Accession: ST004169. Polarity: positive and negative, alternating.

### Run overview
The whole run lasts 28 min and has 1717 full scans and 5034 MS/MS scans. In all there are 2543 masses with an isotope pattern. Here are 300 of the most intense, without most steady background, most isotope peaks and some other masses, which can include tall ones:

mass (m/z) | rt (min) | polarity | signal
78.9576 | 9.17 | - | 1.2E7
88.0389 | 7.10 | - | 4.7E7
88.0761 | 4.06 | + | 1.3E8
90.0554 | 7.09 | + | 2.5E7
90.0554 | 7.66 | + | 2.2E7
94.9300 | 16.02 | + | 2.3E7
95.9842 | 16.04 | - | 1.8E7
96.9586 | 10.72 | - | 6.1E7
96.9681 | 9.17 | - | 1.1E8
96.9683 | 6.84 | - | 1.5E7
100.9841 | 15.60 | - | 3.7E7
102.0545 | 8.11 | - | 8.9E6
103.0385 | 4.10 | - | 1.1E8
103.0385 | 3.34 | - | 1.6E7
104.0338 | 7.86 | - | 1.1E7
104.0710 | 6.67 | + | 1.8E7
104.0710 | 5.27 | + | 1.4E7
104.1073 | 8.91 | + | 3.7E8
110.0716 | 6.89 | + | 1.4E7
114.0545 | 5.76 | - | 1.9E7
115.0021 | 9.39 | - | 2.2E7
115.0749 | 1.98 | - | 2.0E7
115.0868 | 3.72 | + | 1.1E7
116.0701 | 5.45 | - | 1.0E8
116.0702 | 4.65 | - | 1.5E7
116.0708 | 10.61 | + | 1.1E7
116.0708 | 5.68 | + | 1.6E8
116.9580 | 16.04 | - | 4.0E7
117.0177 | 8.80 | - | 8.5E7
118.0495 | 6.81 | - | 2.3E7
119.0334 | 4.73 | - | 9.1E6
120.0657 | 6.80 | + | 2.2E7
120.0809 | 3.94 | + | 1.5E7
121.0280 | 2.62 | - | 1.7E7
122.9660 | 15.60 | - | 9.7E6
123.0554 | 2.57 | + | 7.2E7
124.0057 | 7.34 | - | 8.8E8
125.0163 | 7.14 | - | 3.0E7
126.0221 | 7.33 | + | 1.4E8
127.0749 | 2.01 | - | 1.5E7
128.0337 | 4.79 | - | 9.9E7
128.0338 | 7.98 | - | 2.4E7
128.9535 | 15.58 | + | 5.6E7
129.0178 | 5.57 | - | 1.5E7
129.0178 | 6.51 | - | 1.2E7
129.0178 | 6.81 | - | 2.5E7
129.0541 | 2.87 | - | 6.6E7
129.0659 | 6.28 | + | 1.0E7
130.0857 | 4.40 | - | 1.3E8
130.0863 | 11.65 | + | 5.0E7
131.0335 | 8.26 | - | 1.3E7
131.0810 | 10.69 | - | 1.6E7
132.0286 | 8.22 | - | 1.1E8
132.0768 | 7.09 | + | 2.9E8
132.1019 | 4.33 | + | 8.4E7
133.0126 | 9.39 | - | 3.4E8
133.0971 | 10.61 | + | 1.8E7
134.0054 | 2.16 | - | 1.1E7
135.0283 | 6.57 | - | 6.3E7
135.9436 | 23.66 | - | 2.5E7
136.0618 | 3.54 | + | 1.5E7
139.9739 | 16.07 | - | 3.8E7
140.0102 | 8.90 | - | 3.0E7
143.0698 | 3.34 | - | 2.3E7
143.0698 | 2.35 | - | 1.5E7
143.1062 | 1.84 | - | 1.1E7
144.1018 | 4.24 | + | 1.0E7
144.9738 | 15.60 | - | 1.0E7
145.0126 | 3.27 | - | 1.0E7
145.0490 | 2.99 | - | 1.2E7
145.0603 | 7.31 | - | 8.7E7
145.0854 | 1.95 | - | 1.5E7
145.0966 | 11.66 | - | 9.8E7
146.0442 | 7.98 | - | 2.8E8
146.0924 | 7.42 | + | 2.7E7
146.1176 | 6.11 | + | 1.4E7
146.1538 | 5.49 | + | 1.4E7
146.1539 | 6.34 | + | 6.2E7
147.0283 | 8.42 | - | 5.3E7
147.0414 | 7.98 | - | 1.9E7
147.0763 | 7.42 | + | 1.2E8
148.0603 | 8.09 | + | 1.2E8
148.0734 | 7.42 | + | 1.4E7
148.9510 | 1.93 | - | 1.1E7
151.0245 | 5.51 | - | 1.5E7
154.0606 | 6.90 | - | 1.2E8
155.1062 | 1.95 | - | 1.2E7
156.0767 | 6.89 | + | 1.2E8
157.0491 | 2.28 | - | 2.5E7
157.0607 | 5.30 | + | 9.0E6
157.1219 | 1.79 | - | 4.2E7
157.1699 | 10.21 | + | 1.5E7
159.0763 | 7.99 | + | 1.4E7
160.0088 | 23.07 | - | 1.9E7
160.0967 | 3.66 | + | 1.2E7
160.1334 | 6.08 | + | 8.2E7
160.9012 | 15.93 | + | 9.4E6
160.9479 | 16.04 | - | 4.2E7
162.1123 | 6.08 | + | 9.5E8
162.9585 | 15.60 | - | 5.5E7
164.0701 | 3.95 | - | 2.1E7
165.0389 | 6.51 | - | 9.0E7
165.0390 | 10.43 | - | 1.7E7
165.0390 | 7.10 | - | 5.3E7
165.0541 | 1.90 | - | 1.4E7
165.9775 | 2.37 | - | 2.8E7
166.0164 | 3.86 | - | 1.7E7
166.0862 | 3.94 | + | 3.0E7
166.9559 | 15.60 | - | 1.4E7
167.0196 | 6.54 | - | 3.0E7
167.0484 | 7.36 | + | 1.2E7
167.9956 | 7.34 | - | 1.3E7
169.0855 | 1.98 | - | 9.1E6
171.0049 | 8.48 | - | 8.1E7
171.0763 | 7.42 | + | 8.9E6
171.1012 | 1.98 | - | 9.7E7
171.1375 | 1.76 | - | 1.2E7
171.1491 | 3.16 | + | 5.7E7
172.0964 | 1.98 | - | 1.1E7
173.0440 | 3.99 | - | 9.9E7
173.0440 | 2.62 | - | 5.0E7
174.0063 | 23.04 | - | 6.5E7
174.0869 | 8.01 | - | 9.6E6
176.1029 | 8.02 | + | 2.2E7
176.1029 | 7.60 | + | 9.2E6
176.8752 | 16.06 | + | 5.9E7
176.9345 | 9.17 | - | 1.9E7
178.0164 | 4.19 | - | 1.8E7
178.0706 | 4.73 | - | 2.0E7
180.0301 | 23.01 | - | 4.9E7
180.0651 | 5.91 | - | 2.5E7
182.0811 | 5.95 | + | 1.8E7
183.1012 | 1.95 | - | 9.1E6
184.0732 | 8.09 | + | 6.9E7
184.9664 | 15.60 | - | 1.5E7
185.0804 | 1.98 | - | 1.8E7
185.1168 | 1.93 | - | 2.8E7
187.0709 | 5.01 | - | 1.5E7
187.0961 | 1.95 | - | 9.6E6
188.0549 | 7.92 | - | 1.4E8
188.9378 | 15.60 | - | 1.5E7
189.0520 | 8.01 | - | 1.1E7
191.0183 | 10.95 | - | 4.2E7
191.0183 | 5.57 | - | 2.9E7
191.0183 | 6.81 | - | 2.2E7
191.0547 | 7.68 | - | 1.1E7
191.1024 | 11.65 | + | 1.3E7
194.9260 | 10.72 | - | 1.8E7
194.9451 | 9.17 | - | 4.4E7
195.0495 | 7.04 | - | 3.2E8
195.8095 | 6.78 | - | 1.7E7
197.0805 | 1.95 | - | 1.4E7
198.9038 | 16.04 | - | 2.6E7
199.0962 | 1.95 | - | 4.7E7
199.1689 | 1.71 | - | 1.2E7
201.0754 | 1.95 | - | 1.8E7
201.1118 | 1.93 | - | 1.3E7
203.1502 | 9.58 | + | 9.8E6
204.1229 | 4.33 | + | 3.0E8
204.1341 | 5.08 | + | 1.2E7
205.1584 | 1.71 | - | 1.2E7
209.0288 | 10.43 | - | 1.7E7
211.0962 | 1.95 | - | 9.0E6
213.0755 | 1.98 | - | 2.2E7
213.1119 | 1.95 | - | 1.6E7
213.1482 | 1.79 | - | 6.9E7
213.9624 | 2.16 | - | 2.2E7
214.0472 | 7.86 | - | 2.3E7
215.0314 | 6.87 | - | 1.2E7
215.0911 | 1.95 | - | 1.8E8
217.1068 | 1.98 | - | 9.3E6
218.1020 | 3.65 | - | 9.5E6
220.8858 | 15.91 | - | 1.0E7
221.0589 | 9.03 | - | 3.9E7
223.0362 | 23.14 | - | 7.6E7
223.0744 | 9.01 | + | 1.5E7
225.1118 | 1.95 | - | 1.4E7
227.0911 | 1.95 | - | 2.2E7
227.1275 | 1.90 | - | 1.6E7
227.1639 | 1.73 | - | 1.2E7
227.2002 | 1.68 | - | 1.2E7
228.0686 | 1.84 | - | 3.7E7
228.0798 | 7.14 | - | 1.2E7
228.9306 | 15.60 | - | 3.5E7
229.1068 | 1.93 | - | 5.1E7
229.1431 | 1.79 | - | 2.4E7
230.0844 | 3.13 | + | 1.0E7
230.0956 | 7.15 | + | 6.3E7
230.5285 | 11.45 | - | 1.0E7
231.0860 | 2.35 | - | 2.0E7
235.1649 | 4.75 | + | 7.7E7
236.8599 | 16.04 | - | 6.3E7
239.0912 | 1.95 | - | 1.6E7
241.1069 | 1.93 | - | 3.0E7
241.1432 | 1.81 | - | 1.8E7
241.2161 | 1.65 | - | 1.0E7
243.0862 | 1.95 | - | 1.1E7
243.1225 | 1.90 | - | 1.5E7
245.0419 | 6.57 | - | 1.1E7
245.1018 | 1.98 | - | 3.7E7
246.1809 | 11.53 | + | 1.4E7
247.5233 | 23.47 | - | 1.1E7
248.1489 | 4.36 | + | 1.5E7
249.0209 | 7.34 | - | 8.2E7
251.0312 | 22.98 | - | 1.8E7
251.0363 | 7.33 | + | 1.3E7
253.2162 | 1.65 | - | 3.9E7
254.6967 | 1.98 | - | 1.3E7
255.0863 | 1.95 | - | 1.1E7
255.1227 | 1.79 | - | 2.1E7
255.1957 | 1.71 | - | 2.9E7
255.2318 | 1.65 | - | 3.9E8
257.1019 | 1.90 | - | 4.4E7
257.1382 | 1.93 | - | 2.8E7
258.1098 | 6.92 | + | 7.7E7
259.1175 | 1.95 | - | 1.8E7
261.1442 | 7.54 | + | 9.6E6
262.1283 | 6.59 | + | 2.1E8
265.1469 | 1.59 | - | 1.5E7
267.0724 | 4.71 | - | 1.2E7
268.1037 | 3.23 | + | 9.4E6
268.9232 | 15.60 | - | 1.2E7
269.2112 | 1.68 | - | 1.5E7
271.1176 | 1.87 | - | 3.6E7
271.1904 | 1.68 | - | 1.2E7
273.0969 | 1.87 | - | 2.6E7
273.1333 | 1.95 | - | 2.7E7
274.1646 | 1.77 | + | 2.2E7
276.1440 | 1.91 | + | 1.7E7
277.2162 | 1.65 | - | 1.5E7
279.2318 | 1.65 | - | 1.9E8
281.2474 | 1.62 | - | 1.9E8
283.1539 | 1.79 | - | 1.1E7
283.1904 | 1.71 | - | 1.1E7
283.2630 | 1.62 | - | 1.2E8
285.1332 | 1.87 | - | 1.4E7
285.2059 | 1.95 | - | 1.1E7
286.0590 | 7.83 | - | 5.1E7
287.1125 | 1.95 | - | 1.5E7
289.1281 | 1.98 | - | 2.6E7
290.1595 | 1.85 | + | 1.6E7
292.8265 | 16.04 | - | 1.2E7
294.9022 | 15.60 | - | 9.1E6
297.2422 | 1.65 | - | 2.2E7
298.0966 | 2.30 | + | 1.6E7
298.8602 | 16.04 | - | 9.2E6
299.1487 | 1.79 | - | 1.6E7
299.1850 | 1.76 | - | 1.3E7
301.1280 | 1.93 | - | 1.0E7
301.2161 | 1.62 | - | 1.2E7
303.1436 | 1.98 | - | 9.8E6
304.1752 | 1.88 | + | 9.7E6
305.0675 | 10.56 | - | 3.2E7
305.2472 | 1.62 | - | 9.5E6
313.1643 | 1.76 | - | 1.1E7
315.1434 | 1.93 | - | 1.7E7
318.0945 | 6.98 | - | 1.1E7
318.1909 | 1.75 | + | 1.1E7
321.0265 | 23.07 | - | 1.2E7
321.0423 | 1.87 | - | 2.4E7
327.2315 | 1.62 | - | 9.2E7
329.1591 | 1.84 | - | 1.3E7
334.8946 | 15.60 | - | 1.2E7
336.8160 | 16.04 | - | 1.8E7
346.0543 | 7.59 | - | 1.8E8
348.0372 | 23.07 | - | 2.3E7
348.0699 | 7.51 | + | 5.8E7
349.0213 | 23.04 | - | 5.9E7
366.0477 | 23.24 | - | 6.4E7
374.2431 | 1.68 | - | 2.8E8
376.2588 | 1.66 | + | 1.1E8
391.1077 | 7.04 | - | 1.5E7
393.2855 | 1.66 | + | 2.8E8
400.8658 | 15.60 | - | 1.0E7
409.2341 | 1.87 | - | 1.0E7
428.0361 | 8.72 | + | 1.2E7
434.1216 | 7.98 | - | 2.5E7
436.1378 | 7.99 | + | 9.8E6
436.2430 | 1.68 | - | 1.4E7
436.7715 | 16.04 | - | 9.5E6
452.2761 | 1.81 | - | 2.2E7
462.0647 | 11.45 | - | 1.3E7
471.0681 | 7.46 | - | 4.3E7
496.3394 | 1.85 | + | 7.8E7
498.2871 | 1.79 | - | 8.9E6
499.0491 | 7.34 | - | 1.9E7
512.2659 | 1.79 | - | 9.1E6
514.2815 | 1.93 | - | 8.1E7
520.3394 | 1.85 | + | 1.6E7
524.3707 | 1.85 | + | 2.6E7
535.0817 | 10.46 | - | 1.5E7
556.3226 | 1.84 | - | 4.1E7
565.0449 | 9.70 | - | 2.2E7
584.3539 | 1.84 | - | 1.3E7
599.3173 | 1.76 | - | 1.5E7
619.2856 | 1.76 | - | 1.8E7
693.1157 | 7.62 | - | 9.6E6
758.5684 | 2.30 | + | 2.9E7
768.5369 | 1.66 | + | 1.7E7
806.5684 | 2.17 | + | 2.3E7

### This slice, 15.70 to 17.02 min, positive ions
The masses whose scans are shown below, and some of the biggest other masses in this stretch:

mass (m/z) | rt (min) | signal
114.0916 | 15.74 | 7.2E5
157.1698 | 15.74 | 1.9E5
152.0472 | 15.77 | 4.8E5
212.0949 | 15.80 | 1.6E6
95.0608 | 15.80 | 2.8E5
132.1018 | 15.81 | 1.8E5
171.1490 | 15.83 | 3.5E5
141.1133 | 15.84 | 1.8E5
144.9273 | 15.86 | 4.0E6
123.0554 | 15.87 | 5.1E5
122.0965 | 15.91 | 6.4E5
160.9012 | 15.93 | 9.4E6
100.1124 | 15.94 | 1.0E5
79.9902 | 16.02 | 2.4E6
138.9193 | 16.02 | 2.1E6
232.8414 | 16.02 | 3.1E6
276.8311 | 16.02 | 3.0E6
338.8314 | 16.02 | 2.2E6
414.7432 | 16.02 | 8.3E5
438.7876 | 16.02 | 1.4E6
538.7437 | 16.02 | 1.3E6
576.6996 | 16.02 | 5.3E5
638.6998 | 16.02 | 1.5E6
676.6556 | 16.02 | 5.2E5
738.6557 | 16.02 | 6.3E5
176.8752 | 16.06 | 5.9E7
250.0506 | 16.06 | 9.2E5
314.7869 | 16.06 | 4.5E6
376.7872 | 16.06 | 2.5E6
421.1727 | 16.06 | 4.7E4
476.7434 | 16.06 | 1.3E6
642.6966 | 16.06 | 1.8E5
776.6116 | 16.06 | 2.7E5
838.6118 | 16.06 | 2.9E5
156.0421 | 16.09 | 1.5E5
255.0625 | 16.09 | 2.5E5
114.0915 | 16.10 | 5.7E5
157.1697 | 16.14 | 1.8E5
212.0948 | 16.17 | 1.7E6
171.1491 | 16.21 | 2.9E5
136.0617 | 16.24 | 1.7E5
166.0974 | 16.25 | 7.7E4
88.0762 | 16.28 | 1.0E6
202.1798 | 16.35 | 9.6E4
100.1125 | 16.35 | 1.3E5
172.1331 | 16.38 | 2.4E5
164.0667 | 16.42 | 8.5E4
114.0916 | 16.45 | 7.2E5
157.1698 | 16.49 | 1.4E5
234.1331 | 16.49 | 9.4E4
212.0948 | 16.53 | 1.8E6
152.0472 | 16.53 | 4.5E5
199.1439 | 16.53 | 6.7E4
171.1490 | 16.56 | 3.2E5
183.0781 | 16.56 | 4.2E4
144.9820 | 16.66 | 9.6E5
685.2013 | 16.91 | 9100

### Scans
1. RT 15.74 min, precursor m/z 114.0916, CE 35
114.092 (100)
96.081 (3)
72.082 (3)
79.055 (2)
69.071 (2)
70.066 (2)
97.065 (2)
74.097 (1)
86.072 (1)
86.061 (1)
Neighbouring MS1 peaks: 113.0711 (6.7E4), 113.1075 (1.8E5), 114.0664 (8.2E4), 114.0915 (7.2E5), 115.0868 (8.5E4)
Composition C6H12NO+; not identified further.
Peaks: 114.092: precursor; 97.065: C6H9O+ loss of NH3; 96.081: C6H10N+ loss of H2O; 86.061: C4H8NO+ loss of C2H4; 79.055: C6H7+ loss of H2O + NH3; 72.082: C4H10N+ loss of C2H2O; 70.066: C4H8N+ loss of C2H4O; 69.071: C5H9+ loss of CH3NO

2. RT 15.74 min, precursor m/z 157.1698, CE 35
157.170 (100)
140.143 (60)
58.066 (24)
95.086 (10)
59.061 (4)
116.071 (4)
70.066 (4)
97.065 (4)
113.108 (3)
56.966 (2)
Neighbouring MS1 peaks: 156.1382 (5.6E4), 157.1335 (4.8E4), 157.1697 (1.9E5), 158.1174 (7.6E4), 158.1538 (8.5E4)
Likely formula C9H20N2 ([M+H]+, ion C9H21N2+).
Peaks: 157.170: precursor; 140.143: C9H18N+ loss of NH3; 113.108: C6H13N2+ loss of C3H8; 70.066: C4H8N+ loss of C5H13N; 59.061: C2H7N2+ loss of C7H14; 58.066: C3H8N+ loss of C6H13N

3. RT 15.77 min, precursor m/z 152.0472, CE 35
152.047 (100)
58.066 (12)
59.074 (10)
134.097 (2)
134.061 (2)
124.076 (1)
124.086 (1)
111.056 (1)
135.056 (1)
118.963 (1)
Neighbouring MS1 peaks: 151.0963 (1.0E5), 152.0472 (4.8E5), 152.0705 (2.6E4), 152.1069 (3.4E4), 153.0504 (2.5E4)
Likely formula C6H11NO ([M+K]+, ion C6H11KNO+). Another ion of the same compound would help confirm this.
Peaks: 152.047: precursor; 58.066: C3H8N+ loss of C3H3KO

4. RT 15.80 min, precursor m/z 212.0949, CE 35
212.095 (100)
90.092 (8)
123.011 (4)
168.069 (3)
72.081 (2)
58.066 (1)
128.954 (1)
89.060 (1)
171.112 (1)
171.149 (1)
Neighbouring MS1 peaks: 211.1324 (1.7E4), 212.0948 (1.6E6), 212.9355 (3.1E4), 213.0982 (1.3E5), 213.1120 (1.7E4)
Composition C7H18NO4S+; not identified further. Likely class: Organic sulfonic acids and derivatives.
Peaks: 212.095: precursor; 168.069: C5H14NO3S+ loss of C2H4O; 123.011: C3H7O3S+ loss of C4H11NO; 90.092: C4H12NO+; 89.060: C4H9O2+; 72.081: C4H10N+; 58.066: C3H8N+

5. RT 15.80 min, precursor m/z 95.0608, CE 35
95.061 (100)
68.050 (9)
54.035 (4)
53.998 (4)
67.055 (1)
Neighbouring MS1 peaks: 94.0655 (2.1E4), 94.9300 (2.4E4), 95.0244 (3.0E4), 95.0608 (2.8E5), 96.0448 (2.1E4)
Composition C5H7N2+; not identified further.
Peaks: 95.061: precursor; 68.050: C4H6N+ loss of HCN; 54.035: C3H4N+ loss of C2H3N

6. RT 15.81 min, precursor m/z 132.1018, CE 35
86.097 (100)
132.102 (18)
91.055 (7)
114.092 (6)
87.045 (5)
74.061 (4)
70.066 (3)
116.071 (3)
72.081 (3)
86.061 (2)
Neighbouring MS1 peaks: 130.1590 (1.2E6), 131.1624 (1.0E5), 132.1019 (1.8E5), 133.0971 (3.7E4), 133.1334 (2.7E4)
Likely formula C6H13NO2 ([M+H]+, ion C6H14NO2+). Likely class: Carboxylic acids and derivatives.
Peaks: 132.102: precursor; 114.092: C6H12NO+ loss of H2O; 87.045: C4H7O2+ loss of C2H7N; 86.097: C5H12N+ loss of CH2O2; 74.061: C3H8NO+ loss of C3H6O
Ranked candidates for C6H13NO2 [M+H]+: 2-(propylamino)propanoic acid, CCCNC(C)C(=O)O, p=5%; Leucine, CC(C)CC(N)C(=O)O, p=5%; none of these, p=90%

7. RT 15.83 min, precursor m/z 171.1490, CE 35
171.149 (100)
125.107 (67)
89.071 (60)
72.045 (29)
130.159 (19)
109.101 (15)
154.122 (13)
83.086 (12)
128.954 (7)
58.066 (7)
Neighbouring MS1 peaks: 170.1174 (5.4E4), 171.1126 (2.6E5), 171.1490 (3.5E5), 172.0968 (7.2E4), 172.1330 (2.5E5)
Likely formula C9H18N2O ([M+H]+, ion C9H19N2O+).
Peaks: 171.149: precursor; 154.122: C9H16NO+ loss of NH3; 125.107: C7H13N2+ loss of C2H6O; 109.101: C8H13+ loss of CH6N2O; 89.071: C3H9N2O+ loss of C6H10; 83.086: C6H11+ loss of C3H8N2O; 72.045: C3H6NO+ loss of C6H13N; 58.066: C3H8N+

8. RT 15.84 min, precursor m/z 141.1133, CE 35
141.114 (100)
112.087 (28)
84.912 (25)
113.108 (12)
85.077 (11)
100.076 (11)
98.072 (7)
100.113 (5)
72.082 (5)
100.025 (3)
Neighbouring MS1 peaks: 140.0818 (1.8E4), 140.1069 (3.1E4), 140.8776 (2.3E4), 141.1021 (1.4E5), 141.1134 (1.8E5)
Likely formula C6H12N4 ([M+H]+, ion C6H13N4+).
Peaks: 141.114: precursor; 112.087: C5H10N3+ loss of CH3N; 98.072: C4H8N3+ loss of C2H5N; 85.077: C4H9N2+ loss of C2H4N2; 72.082: C4H10N+ loss of C2H3N3

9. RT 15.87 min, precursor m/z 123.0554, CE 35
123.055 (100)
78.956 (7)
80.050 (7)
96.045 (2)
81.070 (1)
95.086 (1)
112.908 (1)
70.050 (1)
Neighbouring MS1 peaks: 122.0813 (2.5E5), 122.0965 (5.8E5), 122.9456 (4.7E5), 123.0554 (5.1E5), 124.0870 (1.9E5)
Composition C6H7N2O+; not identified further. The spectrum may be mixed.

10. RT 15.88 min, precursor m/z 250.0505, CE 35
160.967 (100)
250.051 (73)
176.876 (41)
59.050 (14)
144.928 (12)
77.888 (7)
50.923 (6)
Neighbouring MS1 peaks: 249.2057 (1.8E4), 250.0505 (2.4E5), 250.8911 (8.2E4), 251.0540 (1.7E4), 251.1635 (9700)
Composition C7H17KNO4S+; not identified further. Another ion of the same compound would help confirm this.
Peaks: 250.051: precursor; 160.967: C3H6KO3S+ loss of C4H11NO; 59.050: C3H7O+

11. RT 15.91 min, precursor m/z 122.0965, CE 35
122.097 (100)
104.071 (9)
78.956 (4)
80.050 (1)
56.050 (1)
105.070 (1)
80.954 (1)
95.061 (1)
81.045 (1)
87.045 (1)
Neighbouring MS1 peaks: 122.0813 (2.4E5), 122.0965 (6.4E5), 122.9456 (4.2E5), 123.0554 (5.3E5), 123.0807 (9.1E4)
Composition C8H12N+; not identified further.

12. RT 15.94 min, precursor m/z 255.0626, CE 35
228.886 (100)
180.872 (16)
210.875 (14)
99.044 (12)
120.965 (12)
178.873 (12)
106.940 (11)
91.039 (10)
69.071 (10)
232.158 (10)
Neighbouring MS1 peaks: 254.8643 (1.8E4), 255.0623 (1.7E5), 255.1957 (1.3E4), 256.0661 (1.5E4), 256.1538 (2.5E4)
Composition C10H16KO5+; not identified further. Another ion of the same compound would help confirm this. Some main peaks are unassigned, so the spectrum may be mixed.

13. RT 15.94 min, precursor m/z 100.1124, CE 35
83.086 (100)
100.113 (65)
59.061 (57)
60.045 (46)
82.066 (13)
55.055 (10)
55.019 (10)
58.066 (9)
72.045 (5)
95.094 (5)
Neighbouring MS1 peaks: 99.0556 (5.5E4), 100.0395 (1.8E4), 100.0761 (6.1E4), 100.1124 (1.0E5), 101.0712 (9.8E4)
Composition C6H14N+; not identified further.

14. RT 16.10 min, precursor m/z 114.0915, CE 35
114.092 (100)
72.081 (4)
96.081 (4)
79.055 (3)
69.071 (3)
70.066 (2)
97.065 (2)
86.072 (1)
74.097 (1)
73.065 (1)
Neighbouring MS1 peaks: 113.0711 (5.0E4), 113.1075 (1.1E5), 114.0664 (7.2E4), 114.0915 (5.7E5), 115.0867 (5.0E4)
Composition C6H12NO+; not identified further.
Peaks: 114.092: precursor; 97.065: C6H9O+ loss of NH3; 96.081: C6H10N+ loss of H2O; 79.055: C6H7+ loss of H2O + NH3; 73.065: C4H9O+ loss of C2H3N; 72.081: C4H10N+ loss of C2H2O; 70.066: C4H8N+ loss of C2H4O; 69.071: C5H9+ loss of CH3NO

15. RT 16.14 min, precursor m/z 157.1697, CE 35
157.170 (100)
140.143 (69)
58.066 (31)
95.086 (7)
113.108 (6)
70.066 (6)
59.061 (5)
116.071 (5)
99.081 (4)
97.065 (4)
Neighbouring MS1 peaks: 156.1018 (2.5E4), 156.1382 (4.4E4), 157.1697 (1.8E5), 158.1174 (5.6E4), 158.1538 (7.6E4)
Likely formula C9H20N2 ([M+H]+, ion C9H21N2+).
Peaks: 157.170: precursor; 140.143: C9H18N+ loss of NH3; 113.108: C6H13N2+ loss of C3H8; 70.066: C4H8N+ loss of C5H13N; 59.061: C2H7N2+ loss of C7H14; 58.066: C3H8N+ loss of C6H13N

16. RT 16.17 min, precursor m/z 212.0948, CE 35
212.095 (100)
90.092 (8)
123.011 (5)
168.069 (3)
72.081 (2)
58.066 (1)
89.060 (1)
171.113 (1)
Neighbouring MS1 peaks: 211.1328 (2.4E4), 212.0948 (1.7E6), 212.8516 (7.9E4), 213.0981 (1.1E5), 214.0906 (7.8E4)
Composition C7H18NO4S+; not identified further. Likely class: Organic sulfonic acids and derivatives.
Peaks: 212.095: precursor; 168.069: C5H14NO3S+ loss of C2H4O; 123.011: C3H7O3S+ loss of C4H11NO; 90.092: C4H12NO+; 89.060: C4H9O2+; 72.081: C4H10N+; 58.066: C3H8N+

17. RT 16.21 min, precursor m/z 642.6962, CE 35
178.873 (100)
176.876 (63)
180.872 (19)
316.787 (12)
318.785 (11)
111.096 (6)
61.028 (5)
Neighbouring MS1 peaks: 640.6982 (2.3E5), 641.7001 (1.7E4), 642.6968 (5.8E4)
Likely inorganic or metal-containing ion.

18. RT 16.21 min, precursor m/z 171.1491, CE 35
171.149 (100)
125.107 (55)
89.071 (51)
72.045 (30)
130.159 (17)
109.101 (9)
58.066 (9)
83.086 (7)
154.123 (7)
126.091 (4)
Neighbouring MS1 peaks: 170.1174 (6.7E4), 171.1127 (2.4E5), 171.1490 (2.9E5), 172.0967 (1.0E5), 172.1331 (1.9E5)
Likely formula C9H18N2O ([M+H]+, ion C9H19N2O+).
Peaks: 171.149: precursor; 154.123: C9H16NO+ loss of NH3; 126.091: C7H12NO+ loss of C2H7N; 125.107: C7H13N2+ loss of C2H6O; 109.101: C8H13+ loss of CH6N2O; 89.071: C3H9N2O+ loss of C6H10; 83.086: C6H11+ loss of C3H8N2O; 72.045: C3H6NO+ loss of C6H13N; 58.066: C3H8N+

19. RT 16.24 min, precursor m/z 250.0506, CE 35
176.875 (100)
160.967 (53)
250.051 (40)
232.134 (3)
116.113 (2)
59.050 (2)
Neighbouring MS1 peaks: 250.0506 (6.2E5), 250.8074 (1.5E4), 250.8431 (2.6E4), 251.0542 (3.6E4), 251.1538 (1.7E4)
Composition C7H17KNO4S+; not identified further. Another ion of the same compound would help confirm this. Some main peaks are unassigned, so the spectrum may be mixed.

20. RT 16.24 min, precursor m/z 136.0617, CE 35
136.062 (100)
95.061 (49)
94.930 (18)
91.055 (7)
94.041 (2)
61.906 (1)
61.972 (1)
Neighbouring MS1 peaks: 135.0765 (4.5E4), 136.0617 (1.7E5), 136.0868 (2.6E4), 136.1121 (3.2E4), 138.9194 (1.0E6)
Tentative composition C5H6N5+. This spectrum alone may not be enough to confirm it.

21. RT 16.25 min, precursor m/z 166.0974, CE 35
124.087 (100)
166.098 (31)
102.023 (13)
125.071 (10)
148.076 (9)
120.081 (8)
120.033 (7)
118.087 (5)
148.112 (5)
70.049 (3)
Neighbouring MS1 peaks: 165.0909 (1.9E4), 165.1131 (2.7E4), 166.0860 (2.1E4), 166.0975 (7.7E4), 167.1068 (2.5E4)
Likely formula C8H11N3O ([M+H]+, ion C8H12N3O+). Likely class: Organonitrogen compounds.
Peaks: 166.098: precursor; 125.071: C6H9N2O+ loss of C2H3N; 124.087: C6H10N3+ loss of C2H2O

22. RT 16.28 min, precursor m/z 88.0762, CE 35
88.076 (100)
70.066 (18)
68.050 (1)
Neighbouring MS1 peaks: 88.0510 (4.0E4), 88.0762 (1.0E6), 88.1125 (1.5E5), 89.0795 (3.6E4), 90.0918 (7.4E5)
Likely formula C4H9NO ([M+H]+, ion C4H10NO+).
Peaks: 88.076: precursor; 70.066: C4H8N+ loss of H2O
Ranked candidates: 2-(1-Aziridinyl)ethanol, OCCN1CC1 as [M+H]+, p=9%; Morpholine, C1COCCN1 as [M+H]+, p=6%; Diethanolamine, OCCNCCO as [M+H-H2O]+, p=5%; pyrrolidin-3-ol, OC1CCNC1 as [M+H]+, p=4%; none of these, p=76%

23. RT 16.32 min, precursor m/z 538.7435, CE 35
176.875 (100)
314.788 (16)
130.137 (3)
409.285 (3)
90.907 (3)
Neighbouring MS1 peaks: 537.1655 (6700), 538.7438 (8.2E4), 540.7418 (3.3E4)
Likely inorganic or metal-containing ion.

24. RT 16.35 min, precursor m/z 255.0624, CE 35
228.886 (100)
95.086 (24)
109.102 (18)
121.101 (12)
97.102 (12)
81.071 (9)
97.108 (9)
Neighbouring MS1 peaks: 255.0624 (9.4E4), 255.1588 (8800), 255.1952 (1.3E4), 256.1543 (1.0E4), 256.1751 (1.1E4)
Composition C10H16KO5+; not identified further. Another ion of the same compound would help confirm this. Some main peaks are unassigned, so the spectrum may be mixed.

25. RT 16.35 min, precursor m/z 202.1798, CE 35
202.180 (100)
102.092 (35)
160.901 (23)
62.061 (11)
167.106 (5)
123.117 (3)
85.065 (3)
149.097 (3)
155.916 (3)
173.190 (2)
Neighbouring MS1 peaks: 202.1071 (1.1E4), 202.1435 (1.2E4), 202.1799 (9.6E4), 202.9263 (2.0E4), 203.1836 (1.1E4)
Tentatively 4-Hydroxy-1-(2-hydroxyethyl)-2,2,6,6-tetramethylpiperidine, CC1(C)CC(O)CC(C)(C)N1CCO (C11H23NO2, [M+H]+). A better scan would help confirm this.
Peaks: 202.180: precursor; 123.117: C9H15+; 102.092: C5H12NO+; 85.065: C5H9O+; 62.061: C2H8NO+
Ranked candidates for C11H23NO2 [M+H]+: 4-Hydroxy-1-(2-hydroxyethyl)-2,2,6,6-tetramethylpiperidine, CC1(C)CC(O)CC(C)(C)N1CCO, p=53%; none of these, p=47%

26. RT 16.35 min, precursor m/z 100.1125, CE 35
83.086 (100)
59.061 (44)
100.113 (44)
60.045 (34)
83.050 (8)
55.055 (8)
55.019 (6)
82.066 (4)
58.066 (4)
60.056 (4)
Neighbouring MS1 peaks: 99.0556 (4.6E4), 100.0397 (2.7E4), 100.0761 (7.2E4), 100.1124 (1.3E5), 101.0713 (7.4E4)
Composition C6H14N+; not identified further. Likely class: Organonitrogen compounds.
Peaks: 100.113: precursor; 83.086: C6H11+ loss of NH3; 58.066: C3H8N+ loss of C3H6; 55.055: C4H7+ loss of C2H7N

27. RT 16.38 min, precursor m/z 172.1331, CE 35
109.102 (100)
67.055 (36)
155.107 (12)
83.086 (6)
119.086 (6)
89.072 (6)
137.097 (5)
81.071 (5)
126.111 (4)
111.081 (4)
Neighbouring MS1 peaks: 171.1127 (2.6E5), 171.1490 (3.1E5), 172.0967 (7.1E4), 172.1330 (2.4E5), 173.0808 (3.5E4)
Composition C9H18NO2+; not identified further.
Peaks: 155.107: C9H15O2+ loss of NH3; 137.097: C9H13O+ loss of H2O + NH3; 119.086: C9H11+ loss of 2 H2O + NH3; 109.102: C8H13+ loss of CH5NO2; 83.086: C6H11+ loss of C3H7NO2; 81.071: C6H9+ loss of C3H9NO2; 67.055: C5H7+

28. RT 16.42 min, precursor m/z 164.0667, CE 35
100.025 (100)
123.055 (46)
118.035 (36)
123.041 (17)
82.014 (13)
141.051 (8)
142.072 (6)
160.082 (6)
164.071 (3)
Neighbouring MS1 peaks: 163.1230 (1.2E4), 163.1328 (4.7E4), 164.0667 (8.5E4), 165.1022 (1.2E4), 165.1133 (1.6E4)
Reads as magnesium adduct ion (MgC6H10N3O+).

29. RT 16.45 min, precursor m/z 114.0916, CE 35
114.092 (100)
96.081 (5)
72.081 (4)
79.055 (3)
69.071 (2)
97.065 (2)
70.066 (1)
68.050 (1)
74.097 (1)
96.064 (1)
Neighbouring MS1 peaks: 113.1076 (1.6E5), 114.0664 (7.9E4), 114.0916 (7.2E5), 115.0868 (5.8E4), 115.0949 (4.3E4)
Likely formula C6H11NO ([M+H]+, ion C6H12NO+).
Peaks: 114.092: precursor; 97.065: C6H9O+ loss of NH3; 96.081: C6H10N+ loss of H2O; 79.055: C6H7+ loss of H2O + NH3; 72.081: C4H10N+ loss of C2H2O; 70.066: C4H8N+ loss of C2H4O; 69.071: C5H9+ loss of CH3NO; 68.050: C4H6N+ loss of C2H6O
Ranked candidates for C6H11NO [M+H]+: Caprolactam, OC1=NCCCCC1, p=27%; 3-iminohexan-2-one, CCCC(=N)C(C)=O, p=11%; 1-imino-4-methylpentan-2-one, CC(C)CC(=O)C=N, p=3%; none of these, p=59%

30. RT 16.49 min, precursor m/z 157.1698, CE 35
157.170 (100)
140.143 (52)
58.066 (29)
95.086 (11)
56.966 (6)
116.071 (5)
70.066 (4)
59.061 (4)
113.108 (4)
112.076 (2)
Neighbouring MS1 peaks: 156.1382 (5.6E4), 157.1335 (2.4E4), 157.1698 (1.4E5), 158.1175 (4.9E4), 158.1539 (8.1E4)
Likely formula C9H20N2 ([M+H]+, ion C9H21N2+).
Peaks: 157.170: precursor; 140.143: C9H18N+ loss of NH3; 113.108: C6H13N2+ loss of C3H8; 70.066: C4H8N+ loss of C5H13N; 59.061: C2H7N2+ loss of C7H14; 58.066: C3H8N+ loss of C6H13N

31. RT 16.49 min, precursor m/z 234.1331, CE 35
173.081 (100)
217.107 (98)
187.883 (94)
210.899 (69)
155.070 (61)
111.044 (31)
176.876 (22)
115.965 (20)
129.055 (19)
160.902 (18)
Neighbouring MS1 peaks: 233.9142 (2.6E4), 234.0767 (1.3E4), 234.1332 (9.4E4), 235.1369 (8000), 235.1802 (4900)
Tentatively Lactone G (AA-DEG), O=C1CCCCC(=O)OCCOCCO1 (C10H16O5, [M+NH4]+).
Peaks: 217.107: C10H17O5+ loss of NH3; 173.081: C8H13O4+ loss of C2H7NO; 155.070: C8H11O3+; 129.055: C6H9O3+; 111.044: C6H7O2+
Ranked candidates for C10H16O5 [M+NH4]+: Lactone G (AA-DEG), O=C1CCCCC(=O)OCCOCCO1, p=52%; 9,10-dimethyl-1,4,7-trioxacycloundecane-8,11-dione, CC1C(=O)OCCOCCOC(=O)C1C, p=3%; none of these, p=45%

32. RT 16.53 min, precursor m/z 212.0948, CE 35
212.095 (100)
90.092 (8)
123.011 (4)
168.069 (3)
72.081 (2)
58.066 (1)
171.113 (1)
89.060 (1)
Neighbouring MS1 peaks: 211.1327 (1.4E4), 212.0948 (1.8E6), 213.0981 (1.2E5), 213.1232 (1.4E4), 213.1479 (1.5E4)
Composition C7H18NO4S+; not identified further. Likely class: Organic sulfonic acids and derivatives.
Peaks: 212.095: precursor; 168.069: C5H14NO3S+ loss of C2H4O; 123.011: C3H7O3S+ loss of C4H11NO; 90.092: C4H12NO+; 89.060: C4H9O2+; 72.081: C4H10N+; 58.066: C3H8N+

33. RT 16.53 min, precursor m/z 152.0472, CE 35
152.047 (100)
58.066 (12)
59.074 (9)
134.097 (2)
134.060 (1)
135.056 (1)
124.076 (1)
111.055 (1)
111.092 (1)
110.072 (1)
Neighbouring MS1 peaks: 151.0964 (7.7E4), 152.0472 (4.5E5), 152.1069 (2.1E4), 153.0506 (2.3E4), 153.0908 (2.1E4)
Likely formula C6H11NO ([M+K]+, ion C6H11KNO+). Another ion of the same compound would help confirm this.
Peaks: 152.047: precursor; 58.066: C3H8N+ loss of C3H3KO

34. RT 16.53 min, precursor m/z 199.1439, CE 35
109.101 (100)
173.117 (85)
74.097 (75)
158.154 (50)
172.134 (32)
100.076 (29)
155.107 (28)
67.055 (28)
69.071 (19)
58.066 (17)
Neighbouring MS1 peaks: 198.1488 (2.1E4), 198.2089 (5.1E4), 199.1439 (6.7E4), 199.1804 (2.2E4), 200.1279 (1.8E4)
Composition C10H19N2O2+; not identified further.
Peaks: 172.134: C9H18NO2+ loss of HCN; 155.107: C9H15O2+ loss of CH4N2; 109.101: C8H13+ loss of C2H6N2O2; 100.076: C5H10NO+ loss of C5H9NO; 74.097: C4H12N+; 69.071: C5H9+; 67.055: C5H7+; 58.066: C3H8N+

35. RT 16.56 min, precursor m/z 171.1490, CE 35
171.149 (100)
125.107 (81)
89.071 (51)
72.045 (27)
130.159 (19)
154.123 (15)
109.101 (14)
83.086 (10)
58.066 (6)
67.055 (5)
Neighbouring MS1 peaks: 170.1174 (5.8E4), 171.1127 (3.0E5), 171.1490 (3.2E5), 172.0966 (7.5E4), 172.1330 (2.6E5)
Likely formula C9H18N2O ([M+H]+, ion C9H19N2O+). The spectrum may be mixed.
Peaks: 171.149: precursor; 154.123: C9H16NO+ loss of NH3; 125.107: C7H13N2+ loss of C2H6O; 109.101: C8H13+ loss of CH6N2O; 89.071: C3H9N2O+ loss of C6H10; 83.086: C6H11+ loss of C3H8N2O; 72.045: C3H6NO+ loss of C6H13N; 67.055: C5H7+; 58.066: C3H8N+

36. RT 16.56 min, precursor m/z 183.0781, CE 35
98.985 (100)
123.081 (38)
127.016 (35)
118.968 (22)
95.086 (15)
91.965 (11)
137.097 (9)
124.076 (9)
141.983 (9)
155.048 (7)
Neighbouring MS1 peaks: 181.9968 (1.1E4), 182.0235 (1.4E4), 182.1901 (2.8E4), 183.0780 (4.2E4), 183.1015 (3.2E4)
Tentatively Triethyl phosphate, CCOP(=O)(OCC)OCC (C6H15O4P, [M+H]+). Likely class: Organic phosphoric acids and derivatives. A better scan would help confirm this. The spectrum may be mixed.
Peaks: 155.048: C4H12O4P+ loss of C2H4; 127.016: C2H8O4P+ loss of C4H8; 98.985: H4O4P+ loss of C6H12
Ranked candidates for C6H15O4P [M+H]+: Triethyl phosphate, CCOP(=O)(OCC)OCC, p=70%; none of these, p=30%

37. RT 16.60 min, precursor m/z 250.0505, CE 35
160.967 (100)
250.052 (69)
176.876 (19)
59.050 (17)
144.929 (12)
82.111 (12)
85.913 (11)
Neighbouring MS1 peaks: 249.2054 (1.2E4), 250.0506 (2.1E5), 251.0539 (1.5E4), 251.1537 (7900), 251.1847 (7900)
Composition C7H17KNO4S+; not identified further. Another ion of the same compound would help confirm this.
Peaks: 250.052: precursor; 160.967: C3H6KO3S+ loss of C4H11NO; 59.050: C3H7O+

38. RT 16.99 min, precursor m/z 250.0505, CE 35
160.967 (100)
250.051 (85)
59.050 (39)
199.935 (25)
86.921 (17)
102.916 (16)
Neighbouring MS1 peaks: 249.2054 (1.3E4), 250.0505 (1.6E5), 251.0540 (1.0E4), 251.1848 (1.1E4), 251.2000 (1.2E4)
Likely inorganic or metal-containing ion.

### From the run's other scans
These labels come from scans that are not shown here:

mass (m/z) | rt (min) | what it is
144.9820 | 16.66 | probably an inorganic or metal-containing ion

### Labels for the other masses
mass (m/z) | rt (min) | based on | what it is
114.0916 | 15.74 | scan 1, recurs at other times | C6H12NO+ (perhaps background, or a peak's tail)
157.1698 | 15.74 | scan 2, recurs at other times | probably C9H20N2 [M+H]+ (perhaps background, or a peak's tail)
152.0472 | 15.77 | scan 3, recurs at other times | probably C6H11NO [M+K]+ (perhaps background, or a peak's tail)
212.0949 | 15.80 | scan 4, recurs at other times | C7H18NO4S+ (perhaps background, or a peak's tail)
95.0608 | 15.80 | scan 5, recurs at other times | C5H7N2+ (perhaps background, or a peak's tail)
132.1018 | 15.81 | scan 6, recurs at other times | probably C6H13NO2 [M+H]+ (perhaps background, or a peak's tail)
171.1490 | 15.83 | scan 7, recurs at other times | probably C9H18N2O [M+H]+ (perhaps background, or a peak's tail)
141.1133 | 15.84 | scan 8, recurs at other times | probably C6H12N4 [M+H]+ (perhaps background, or a peak's tail)
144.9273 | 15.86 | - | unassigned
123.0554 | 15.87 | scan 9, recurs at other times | probably C6H7N2O+ (the spectrum may be mixed) (perhaps background, or a peak's tail)
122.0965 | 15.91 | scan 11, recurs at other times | probably C8H12N+ (perhaps background, or a peak's tail)
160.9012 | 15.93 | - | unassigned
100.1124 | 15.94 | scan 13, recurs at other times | probably C6H14N+ (perhaps background, or a peak's tail)
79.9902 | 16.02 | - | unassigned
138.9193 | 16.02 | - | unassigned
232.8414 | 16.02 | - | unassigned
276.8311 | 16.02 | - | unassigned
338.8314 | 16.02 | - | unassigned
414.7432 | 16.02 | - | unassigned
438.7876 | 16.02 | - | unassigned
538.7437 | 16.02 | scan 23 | probably an inorganic or metal-containing ion
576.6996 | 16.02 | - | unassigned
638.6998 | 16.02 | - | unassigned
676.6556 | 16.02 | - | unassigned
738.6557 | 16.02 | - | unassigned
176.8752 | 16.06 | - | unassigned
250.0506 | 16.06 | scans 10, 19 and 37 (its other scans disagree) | probably C7H17KNO4S+
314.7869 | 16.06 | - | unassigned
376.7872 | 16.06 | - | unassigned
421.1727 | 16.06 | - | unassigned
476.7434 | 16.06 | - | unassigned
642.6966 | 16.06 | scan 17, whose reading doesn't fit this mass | unassigned
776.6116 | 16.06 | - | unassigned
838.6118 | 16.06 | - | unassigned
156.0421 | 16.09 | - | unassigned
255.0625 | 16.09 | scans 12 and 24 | probably C10H16KO5+ (the spectrum may be mixed)
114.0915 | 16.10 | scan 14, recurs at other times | C6H12NO+ (perhaps background, or a peak's tail)
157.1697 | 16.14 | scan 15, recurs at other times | probably C9H20N2 [M+H]+ (perhaps background, or a peak's tail)
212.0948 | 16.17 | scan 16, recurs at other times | C7H18NO4S+ (perhaps background, or a peak's tail)
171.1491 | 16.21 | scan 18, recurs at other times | probably C9H18N2O [M+H]+ (perhaps background, or a peak's tail)
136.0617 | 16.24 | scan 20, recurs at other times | tentatively C5H6N5+ (perhaps background, or a peak's tail)
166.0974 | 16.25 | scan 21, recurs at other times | probably C8H11N3O [M+H]+ (perhaps background, or a peak's tail)
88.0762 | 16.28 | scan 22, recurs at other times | probably C4H9NO [M+H]+ (perhaps background, or a peak's tail)
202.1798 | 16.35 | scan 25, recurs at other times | tentatively 4-Hydroxy-1-(2-hydroxyethyl)-2,2,6,6-tetramethylpiperidine, C11H23NO2 [M+H]+, usually a lab contaminant (perhaps background, or a peak's tail)
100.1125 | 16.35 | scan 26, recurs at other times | C6H14N+ (perhaps background, or a peak's tail)
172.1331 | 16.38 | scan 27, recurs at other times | C9H18NO2+ (perhaps background, or a peak's tail)
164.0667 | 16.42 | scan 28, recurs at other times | probably a magnesium adduct ion (perhaps background, or a peak's tail)
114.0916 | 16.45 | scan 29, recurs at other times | probably C6H11NO [M+H]+ (perhaps background, or a peak's tail)
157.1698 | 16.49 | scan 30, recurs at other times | probably C9H20N2 [M+H]+ (perhaps background, or a peak's tail)
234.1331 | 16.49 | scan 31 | tentatively Lactone G (AA-DEG), C10H16O5 [M+NH4]+, usually a lab contaminant
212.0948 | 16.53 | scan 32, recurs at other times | C7H18NO4S+ (perhaps background, or a peak's tail)
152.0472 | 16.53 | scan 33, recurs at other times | probably C6H11NO [M+K]+ (perhaps background, or a peak's tail)
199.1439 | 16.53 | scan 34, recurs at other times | C10H19N2O2+ (perhaps background, or a peak's tail)
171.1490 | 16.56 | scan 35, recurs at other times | probably C9H18N2O [M+H]+ (the spectrum may be mixed) (perhaps background, or a peak's tail)
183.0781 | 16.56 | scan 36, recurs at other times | tentatively Triethyl phosphate, C6H15O4P [M+H]+ (the spectrum may be mixed), usually a lab contaminant (perhaps background, or a peak's tail)
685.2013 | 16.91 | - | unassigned